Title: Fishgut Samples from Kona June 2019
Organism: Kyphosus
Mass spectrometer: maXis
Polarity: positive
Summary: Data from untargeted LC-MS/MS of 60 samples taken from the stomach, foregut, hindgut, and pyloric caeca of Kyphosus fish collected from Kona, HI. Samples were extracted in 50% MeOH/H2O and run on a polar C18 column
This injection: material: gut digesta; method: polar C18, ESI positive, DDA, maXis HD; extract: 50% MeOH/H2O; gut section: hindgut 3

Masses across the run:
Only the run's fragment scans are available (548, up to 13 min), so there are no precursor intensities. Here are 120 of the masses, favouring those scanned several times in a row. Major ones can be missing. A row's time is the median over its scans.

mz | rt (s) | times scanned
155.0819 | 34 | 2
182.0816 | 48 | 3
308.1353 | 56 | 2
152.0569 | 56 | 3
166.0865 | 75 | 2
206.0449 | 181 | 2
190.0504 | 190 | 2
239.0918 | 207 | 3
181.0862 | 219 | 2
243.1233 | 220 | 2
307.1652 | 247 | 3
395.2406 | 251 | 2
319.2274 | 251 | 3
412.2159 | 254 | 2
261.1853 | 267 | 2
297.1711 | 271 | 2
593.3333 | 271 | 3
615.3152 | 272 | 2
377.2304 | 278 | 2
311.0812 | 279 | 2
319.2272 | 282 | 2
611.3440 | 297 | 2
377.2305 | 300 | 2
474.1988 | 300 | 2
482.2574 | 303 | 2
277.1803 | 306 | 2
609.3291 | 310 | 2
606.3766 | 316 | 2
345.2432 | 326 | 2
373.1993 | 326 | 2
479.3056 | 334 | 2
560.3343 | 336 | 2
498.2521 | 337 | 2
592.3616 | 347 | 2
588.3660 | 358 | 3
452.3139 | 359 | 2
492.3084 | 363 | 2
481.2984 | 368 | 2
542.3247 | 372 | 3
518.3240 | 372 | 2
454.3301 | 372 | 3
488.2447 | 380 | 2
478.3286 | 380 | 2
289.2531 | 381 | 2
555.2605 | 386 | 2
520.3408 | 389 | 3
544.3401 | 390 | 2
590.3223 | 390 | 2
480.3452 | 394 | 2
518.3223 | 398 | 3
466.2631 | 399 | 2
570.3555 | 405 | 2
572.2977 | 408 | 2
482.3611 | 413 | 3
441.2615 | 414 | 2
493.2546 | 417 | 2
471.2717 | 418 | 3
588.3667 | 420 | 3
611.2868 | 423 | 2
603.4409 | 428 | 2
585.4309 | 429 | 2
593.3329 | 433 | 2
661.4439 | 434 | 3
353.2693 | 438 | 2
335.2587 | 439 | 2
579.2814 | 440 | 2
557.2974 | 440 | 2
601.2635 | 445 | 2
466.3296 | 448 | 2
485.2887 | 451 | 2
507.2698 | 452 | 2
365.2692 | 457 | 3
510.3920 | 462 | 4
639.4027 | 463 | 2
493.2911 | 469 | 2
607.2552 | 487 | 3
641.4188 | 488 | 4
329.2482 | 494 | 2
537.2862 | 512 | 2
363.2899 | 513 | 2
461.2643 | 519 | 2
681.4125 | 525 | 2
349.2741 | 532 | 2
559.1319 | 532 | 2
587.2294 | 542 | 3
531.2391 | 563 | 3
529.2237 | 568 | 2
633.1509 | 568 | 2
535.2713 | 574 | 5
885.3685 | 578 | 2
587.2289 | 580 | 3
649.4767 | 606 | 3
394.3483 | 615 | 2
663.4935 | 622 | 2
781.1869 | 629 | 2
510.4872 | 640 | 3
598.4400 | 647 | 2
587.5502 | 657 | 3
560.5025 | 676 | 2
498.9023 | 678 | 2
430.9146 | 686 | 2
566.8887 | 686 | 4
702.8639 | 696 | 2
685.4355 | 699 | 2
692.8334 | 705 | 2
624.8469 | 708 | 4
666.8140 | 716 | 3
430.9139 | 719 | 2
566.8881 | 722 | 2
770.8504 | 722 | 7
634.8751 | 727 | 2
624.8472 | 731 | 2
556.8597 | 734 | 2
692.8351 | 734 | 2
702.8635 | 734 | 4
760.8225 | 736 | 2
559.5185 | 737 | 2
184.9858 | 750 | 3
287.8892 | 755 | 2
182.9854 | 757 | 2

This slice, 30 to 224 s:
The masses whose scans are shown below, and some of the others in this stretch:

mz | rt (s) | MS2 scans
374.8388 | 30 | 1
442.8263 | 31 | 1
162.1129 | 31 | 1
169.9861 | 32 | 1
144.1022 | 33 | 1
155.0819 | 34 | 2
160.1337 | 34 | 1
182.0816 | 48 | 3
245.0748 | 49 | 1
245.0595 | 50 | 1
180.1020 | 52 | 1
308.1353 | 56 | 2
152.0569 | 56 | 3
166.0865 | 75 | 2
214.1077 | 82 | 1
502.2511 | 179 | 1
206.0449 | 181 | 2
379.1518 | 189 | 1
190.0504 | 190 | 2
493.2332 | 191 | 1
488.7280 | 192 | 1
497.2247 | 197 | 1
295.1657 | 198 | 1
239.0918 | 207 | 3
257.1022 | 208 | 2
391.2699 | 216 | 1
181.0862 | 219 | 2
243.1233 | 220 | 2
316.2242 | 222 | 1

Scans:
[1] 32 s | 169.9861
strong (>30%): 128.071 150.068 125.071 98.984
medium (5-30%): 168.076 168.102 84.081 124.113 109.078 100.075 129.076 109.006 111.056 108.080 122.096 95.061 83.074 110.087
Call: No formula scored well. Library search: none.

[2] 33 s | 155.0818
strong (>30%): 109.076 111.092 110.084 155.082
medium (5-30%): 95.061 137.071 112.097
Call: Composition C7H11N2O2+; not identified further. Estimated probability 1.00.
Annotated peaks:
  95.061 C5H7N2+ loss of C2H4O2
  109.076 C6H9N2+ loss of CH2O2
  111.092 C6H11N2+ loss of CO2
  137.071 C7H9N2O+ loss of H2O
  155.082 precursor
Ranked candidates for C7H10N2O2 [M+H]+:
  2-(3,5-dimethylimidazol-4-yl)acetic acid, Cc1ncn(C)c1CC(=O)O (0.09)
  2-(2,3-dimethylimidazol-4-yl)acetic acid, Cc1ncc(CC(=O)O)n1C (0.03)
  something else (0.88)

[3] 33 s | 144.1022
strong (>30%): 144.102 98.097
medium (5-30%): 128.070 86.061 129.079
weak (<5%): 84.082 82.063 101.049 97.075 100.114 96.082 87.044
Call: Composition C7H14NO2+; not identified further. Estimated probability 1.00.
Annotated peaks:
  86.061 C4H8NO+ loss of C3H6O
  87.044 C4H7O2+ loss of C3H7N
  98.097 C6H12N+ loss of CH2O2
  128.070 C6H10NO2+ loss of CH4
  144.102 precursor

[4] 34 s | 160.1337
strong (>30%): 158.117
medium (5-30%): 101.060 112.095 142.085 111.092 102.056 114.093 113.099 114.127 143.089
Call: Composition C8H18NO2+; not identified further.

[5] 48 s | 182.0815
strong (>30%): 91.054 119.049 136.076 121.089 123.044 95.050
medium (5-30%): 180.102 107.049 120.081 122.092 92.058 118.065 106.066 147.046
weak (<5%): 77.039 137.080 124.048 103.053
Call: Formula C9H11NO3, ion [M+H]+. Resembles Tyrosine (c1cc(CC(N)C(=O)O)ccc1O) but not peak for peak; possibly an isomer. Belongs to Organic acids and derivatives > Carboxylic acids and derivatives.
Annotated peaks:
  77.039 C6H5+
  91.054 C7H7+ loss of C2H5NO3
  95.050 C6H7O+ loss of C3H5NO2
  107.049 C7H7O+ loss of C2H5NO2
  119.049 C8H7O+ loss of CH5NO2
  123.044 C7H7O2+ loss of C2H5NO
  136.076 C8H10NO+ loss of CH2O2

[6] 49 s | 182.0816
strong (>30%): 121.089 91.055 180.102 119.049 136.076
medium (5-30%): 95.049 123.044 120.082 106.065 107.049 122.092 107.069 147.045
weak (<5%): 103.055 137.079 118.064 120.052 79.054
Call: Likely Tyrosine, NC(Cc1ccc(O)cc1)C(=O)O (C9H11NO3, [M+H]+). Estimated probability 0.82. Likely class: Carboxylic acids and derivatives.
Annotated peaks:
  79.054 C6H7+
  91.055 C7H7+ benzyl/tropylium
  95.049 C6H7O+ loss of C3H5NO2
  103.055 C8H7+ loss of CH5NO3
  106.065 C7H8N+ loss of C2H4O3
  107.049 C7H7O+ hydroxybenzyl
  119.049 C8H7O+ loss of CH5NO2
  120.082 C8H10N+ phenylalanine immonium
  121.089 C8H11N+•
  123.044 C7H7O2+ loss of C2H5NO
  136.076 C8H10NO+ tyrosine immonium
  147.045 C9H7O2+ loss of H2O + NH3
Ranked candidates for C9H11NO3 [M+H]+:
  Tyrosine, NC(Cc1ccc(O)cc1)C(=O)O (0.82)
  something else (0.18)

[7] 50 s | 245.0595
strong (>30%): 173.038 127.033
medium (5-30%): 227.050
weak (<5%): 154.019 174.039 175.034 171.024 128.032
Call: Ion C9H13N2O4S+, likely [M+H]+ of C9H12N2O4S; structure open. Estimated probability 0.83.
Annotated peaks:
  127.033 C5H7N2S+
  173.038 C6H9N2O2S+ loss of C3H4O2

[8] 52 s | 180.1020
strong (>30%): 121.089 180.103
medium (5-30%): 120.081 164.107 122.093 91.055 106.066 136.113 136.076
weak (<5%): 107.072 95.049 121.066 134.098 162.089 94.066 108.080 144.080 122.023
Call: Ion C10H14NO2+, likely [M+H]+ of C10H13NO2; structure open. Estimated probability 0.95. Likely class: Pyridines and derivatives.
Annotated peaks:
  91.055 C7H7+ loss of C3H7NO2
  95.049 C6H7O+ loss of C4H7NO
  106.066 C7H8N+ loss of C3H6O2
  120.081 C8H10N+ loss of C2H4O2
  121.066 C8H9O+ loss of C2H5NO
  121.089 C8H11N+•
  136.076 C8H10NO+ loss of C2H4O
  136.113 C9H14N+ loss of CO2
  180.103 precursor

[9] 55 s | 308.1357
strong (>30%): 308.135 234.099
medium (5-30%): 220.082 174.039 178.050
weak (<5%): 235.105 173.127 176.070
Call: No formula scored well. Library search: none.

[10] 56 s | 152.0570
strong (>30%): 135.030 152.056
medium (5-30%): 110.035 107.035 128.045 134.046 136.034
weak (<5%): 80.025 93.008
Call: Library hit: guanine; C5H5N5O; [M+H]+; Nc1nc(=O)c2[nH]cnc2[nH]1. Ambiguous: Isoguanine (Nc1nc(=O)[nH]c2nc[nH]c12) fits too.
Annotated peaks:
  110.035 C4H4N3O+ loss of CH2N2
  134.046 C5H4N5+ loss of H2O
  135.030 C5H3N4O+ loss of NH3
  152.056 precursor

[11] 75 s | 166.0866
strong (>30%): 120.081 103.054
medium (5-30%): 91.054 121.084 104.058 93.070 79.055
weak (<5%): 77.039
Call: C9H11NO2, seen as [M+H]+. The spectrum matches Phenylalanine, NC(Cc1ccccc1)C(=O)O (MSI level 2).
Annotated peaks:
  79.055 C6H7+ loss of C3H5NO2
  91.054 C7H7+ benzyl/tropylium
  93.070 C7H9+ loss of C2H3NO2
  103.054 C8H7+ loss of CH5NO2
  120.081 C8H10N+ phenylalanine immonium

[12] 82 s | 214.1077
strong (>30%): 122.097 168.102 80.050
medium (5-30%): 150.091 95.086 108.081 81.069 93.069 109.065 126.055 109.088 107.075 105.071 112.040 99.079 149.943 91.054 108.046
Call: [M+H]+, C10H15NO4, C=C(C)C1CNC(C(=O)O)C1CC(=O)O, kainic acid [level 2]. (Organic acids and derivatives > Carboxylic acids and derivatives).
Annotated peaks:
  80.050 C5H6N+
  81.069 C6H9+
  95.086 C7H11+
  108.081 C7H10N+
  109.065 C7H9O+
  112.040 C5H6NO2+
  122.097 C8H12N+ loss of C2H4O4
  126.055 C6H8NO2+ loss of C4H8O2
  150.091 C9H12NO+ loss of CH2O2 + H2O
  168.102 C9H14NO2+ loss of CH2O2

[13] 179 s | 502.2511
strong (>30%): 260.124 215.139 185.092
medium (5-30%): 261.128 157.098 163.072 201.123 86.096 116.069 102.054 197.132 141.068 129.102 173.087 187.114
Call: Composition C21H36N5O9+; not identified further. Estimated probability 0.99. Likely class: Polypeptides.
Annotated peaks:
  86.096 C5H12N+
  129.102 C6H13N2O+
  157.098 C7H13N2O2+
  163.072 C5H11N2O4+
  185.092 C8H13N2O3+
  197.132 C15H17+
  201.123 C9H17N2O3+
  215.139 C10H19N2O3+
  260.124 C10H18N3O5+

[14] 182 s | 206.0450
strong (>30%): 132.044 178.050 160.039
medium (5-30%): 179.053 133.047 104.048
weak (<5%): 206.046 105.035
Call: Level 2: xanthurenic acid | C10H7NO4 | [M+H]+ | O=C(O)c1cc(O)c2cccc(O)c2n1. Compound class: Organoheterocyclic compounds / Quinolines and derivatives.
Annotated peaks:
  132.044 C8H6NO+ loss of C2H2O3
  160.039 C9H6NO2+ loss of CH2O2
  178.050 C9H8NO3+ loss of CO
  206.046 precursor

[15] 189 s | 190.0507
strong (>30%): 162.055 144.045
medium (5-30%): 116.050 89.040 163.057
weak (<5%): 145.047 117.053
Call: Likely Kynurenic acid, O=C(O)c1cc(=O)c2ccccc2[nH]1 (C10H7NO3, [M+H]+). Estimated probability 0.79. Likely class: Quinolines and derivatives.
Annotated peaks:
  116.050 C8H6N+ loss of C2H2O3
  144.045 C9H6NO+ loss of CH2O2
  162.055 C9H8NO2+ loss of CO
Ranked candidates for C10H7NO3 [M+H]+:
  Kynurenic acid, O=C(O)c1cc(=O)c2ccccc2[nH]1 (0.79)
  8-hydroxy-2-quinolinecarboxylic acid, O=C(O)c1ccc2cccc(O)c2n1 (0.05)
  something else (0.16)

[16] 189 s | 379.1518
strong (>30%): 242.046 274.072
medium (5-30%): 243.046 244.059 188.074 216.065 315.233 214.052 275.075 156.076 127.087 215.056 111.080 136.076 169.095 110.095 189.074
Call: Fragments with one fitting formula: 136.076 C8H10NO+, 127.087 C6H11N2O+. No formula scored well. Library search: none.

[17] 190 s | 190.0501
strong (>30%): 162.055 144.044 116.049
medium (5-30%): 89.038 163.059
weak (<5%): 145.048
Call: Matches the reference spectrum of Kynurenic acid. Formula C10H7NO3, ion [M+H]+, structure O=C(O)c1cc(O)c2ccccc2n1. Could also be 1-oxo-1,2-dihydroisoquinoline-3-carboxylic acid (O=C(O)c1cc2ccccc2c(=O)[nH]1). Compound class: Organoheterocyclic compounds > Quinolines and derivatives.
Annotated peaks:
  89.038 C7H5+
  116.049 C8H6N+ loss of C2H2O3
  144.044 C9H6NO+ loss of CH2O2
  162.055 C9H8NO2+ loss of CO

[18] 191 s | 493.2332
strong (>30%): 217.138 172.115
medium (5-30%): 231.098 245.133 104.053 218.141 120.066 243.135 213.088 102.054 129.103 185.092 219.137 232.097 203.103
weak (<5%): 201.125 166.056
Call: Composition C20H37N4O8S+; not identified further. Estimated probability 0.96.
Annotated peaks:
  102.054 C4H8NO2+
  104.053 C4H10NS+
  120.066 C4H10NO3+
  129.103 C6H13N2O+
  185.092 C8H13N2O3+
  203.103 C8H15N2O4+
  213.088 C9H13N2O4+
  217.138 C10H21N2OS+
  231.098 C9H15N2O5+
  232.097 C13H14NO3+
  243.135 C11H19N2O4+

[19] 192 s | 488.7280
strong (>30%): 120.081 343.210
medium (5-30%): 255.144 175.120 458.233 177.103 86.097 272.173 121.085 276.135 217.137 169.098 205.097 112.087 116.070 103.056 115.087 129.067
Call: Fragments with one fitting formula: 169.098 C8H13N2O2+, 120.081 C8H10N+, 115.087 C5H11N2O+, 112.087 C5H10N3+, 86.097 C5H12N+. Commonly read as 120.081 (phenylalanine immonium), though other structures fit. No formula scored well. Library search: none.

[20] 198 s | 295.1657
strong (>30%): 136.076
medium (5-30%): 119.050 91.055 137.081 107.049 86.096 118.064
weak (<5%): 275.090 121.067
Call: [M+H]+ of C15H22N2O4: H-Tyr-Leu-OH, CC(C)CC(NC(=O)C(N)Cc1ccc(O)cc1)C(=O)O, or an isomer much like it. Estimated probability 0.95. Likely class: Carboxylic acids and derivatives.
Annotated peaks:
  86.096 C5H12N+
  91.055 C7H7+
  107.049 C7H7O+
  119.050 C8H7O+
  136.076 C8H10NO+
Ranked candidates for C15H22N2O4 [M+H]+:
  H-Tyr-Leu-OH, CC(C)CC(NC(=O)C(N)Cc1ccc(O)cc1)C(=O)O (0.40)
  H-Tyr-Ile-OH, CCC(C)C(NC(=O)C(N)Cc1ccc(O)cc1)C(=O)O (0.09)
  something else (0.51)

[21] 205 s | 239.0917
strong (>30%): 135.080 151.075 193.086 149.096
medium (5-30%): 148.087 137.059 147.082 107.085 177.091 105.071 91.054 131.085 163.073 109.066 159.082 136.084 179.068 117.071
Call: Ion C12H15O5+, likely [M+H]+ of C12H14O5; structure open. Estimated probability 0.74.
Annotated peaks:
  91.054 C7H7+
  105.071 C8H9+
  107.085 C8H11+
  109.066 C7H9O+
  117.071 C9H9+
  131.085 C10H11+
  135.080 C9H11O+
  149.096 C10H13O+ loss of C2H2O4
  151.075 C9H11O2+ loss of C3H4O3
  177.091 C11H13O2+ loss of CH2O3
  193.086 C11H13O3+ loss of CH2O2

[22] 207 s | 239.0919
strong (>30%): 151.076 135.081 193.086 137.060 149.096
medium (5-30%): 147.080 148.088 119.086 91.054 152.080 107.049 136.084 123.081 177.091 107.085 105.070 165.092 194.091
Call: Ion C12H15O5+, likely [M+H]+ of C12H14O5; structure open. Estimated probability 0.75.
Annotated peaks:
  91.054 C7H7+
  105.070 C8H9+
  107.049 C7H7O+
  107.085 C8H11+
  119.086 C9H11+
  123.081 C8H11O+
  135.081 C9H11O+
  137.060 C8H9O2+
  147.080 C10H11O+ loss of C2H4O4
  148.088 C10H12O+•
  149.096 C10H13O+ loss of C2H2O4
  151.076 C9H11O2+ loss of C3H4O3
  165.092 C10H13O2+ loss of C2H2O3
  177.091 C11H13O2+ loss of CH2O3
  193.086 C11H13O3+ loss of CH2O2

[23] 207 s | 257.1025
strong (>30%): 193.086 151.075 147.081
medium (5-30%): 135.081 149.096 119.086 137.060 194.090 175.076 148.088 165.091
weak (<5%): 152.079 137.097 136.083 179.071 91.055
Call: Ion C12H17O6+, likely [M+H]+ of C12H16O6; structure open. Estimated probability 0.93.
Annotated peaks:
  119.086 C9H11+
  135.081 C9H11O+
  137.060 C8H9O2+
  137.097 C9H13O+
  147.081 C10H11O+
  148.088 C10H12O+•
  149.096 C10H13O+
  151.075 C9H11O2+
  165.091 C10H13O2+ loss of C2H4O4
  175.076 C11H11O2+
  193.086 C11H13O3+ loss of CH2O2 + H2O
Ranked candidates for C12H16O6 [M+H]+:
  Paralactonic acid D, CC1C=C(CCC(=O)O)C(=O)OC1CCC(=O)O (0.07)
  CC1(C)CC(=O)C(C(CC(=O)O)C(=O)O)=C(O)C1 (0.04)
  something else (0.89)

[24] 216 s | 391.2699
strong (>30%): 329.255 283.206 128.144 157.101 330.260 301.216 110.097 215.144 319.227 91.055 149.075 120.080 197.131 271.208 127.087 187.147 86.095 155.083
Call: Fragments with one fitting formula: 157.101 C12H13+, 110.097 C7H12N+, 91.055 C7H7+. Commonly read as 91.055 (benzyl or tropylium), though other structures fit. No formula scored well. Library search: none.

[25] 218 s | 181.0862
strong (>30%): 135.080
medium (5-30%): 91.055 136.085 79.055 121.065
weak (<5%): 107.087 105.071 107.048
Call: Ion C10H13O3+, likely [M+H]+ of C10H12O3; structure open. Estimated probability 0.90.
Annotated peaks:
  79.055 C6H7+
  91.055 C7H7+ loss of C3H6O3
  121.065 C8H9O+ loss of C2H4O2
  135.080 C9H11O+ loss of CH2O2

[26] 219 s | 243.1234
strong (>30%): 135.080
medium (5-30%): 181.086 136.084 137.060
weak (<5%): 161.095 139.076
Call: Tentative composition C12H19O5+. This ion alone may not settle the call. Estimated probability 0.88.
Annotated peaks:
  135.080 C9H11O+
  137.060 C8H9O2+
  181.086 C10H13O3+ loss of C2H6O2

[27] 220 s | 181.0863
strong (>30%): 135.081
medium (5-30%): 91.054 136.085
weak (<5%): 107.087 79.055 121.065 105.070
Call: Ion C10H13O3+, likely [M+H]+ of C10H12O3; structure open. Estimated probability 0.78.
Annotated peaks:
  79.055 C6H7+
  91.054 C7H7+ loss of C3H6O3
  135.081 C9H11O+ loss of CH2O2

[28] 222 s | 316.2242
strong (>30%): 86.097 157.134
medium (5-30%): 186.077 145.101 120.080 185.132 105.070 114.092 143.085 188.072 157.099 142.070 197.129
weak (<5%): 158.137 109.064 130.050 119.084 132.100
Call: Ion C15H30N3O4+, likely [M+H]+ of C15H29N3O4; structure open. Estimated probability 0.96.
Annotated peaks:
  86.097 C5H12N+
  105.070 C8H9+
  109.064 C7H9O+
  114.092 C6H12NO+
  130.050 C5H8NO3+
  143.085 C11H11+
  145.101 C11H13+
  157.134 C8H17N2O+
  186.077 C8H12NO4+
  197.129 C10H17N2O2+
Ranked candidates for C15H29N3O4 [M+H]+:
  Ala-Ile-Ile, CCC(C)C(NC(=O)C(NC(=O)C(C)N)C(C)CC)C(=O)O (0.08)
  Ala-Ile-Leu, CCC(C)C(NC(=O)C(C)N)C(=O)NC(CC(C)C)C(=O)O (0.06)
  Ala-Leu-Ile, CCC(C)C(NC(=O)C(CC(C)C)NC(=O)C(C)N)C(=O)O (0.05)
  Ala-Leu-Leu, CC(C)CC(NC(=O)C(CC(C)C)NC(=O)C(C)N)C(=O)O (0.03)
  something else (0.78)

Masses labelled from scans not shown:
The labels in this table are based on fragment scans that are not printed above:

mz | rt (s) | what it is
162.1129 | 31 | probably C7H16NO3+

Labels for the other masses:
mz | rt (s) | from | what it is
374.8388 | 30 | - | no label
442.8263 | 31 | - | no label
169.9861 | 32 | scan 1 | no label
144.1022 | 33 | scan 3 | C7H14NO2+
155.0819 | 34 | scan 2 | C7H11N2O2+
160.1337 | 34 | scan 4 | probably C8H18NO2+
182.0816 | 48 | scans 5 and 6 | likely Tyrosine, C9H11NO3 [M+H]+
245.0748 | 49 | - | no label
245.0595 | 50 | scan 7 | probably C9H12N2O4S [M+H]+
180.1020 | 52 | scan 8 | probably C10H13NO2 [M+H]+
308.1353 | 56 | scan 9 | no label
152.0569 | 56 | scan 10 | putatively guanine or an isomer, C5H5N5O [M+H]+
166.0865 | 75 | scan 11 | putatively Phenylalanine, C9H11NO2 [M+H]+
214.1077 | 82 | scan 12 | putatively kainic acid, C10H15NO4 [M+H]+
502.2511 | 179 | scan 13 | C21H36N5O9+
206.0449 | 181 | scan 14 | putatively xanthurenic acid, C10H7NO4 [M+H]+
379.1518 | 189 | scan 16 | no label
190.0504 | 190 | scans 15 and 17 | likely Kynurenic acid, C10H7NO3 [M+H]+
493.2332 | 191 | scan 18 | C20H37N4O8S+
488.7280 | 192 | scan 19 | no label
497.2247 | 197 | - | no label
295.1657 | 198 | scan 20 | H-Tyr-Leu-OH or an isomer, C15H22N2O4 [M+H]+
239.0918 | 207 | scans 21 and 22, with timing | probably [M+H-H2O]+ of the molecule that gives 257.1022 (C12H16O6)
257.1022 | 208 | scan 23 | probably C12H16O6 [M+H]+
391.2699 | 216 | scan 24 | no label
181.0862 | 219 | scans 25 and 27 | probably C10H12O3 [M+H]+
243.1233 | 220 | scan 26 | tentatively C12H19O5+
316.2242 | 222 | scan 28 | probably C15H29N3O4 [M+H]+

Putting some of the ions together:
- At 208 s, 2 masses probably come from one molecule, C12H16O6: 257.1022 [M+H]+ and 239.0918 [M+H-H2O]+.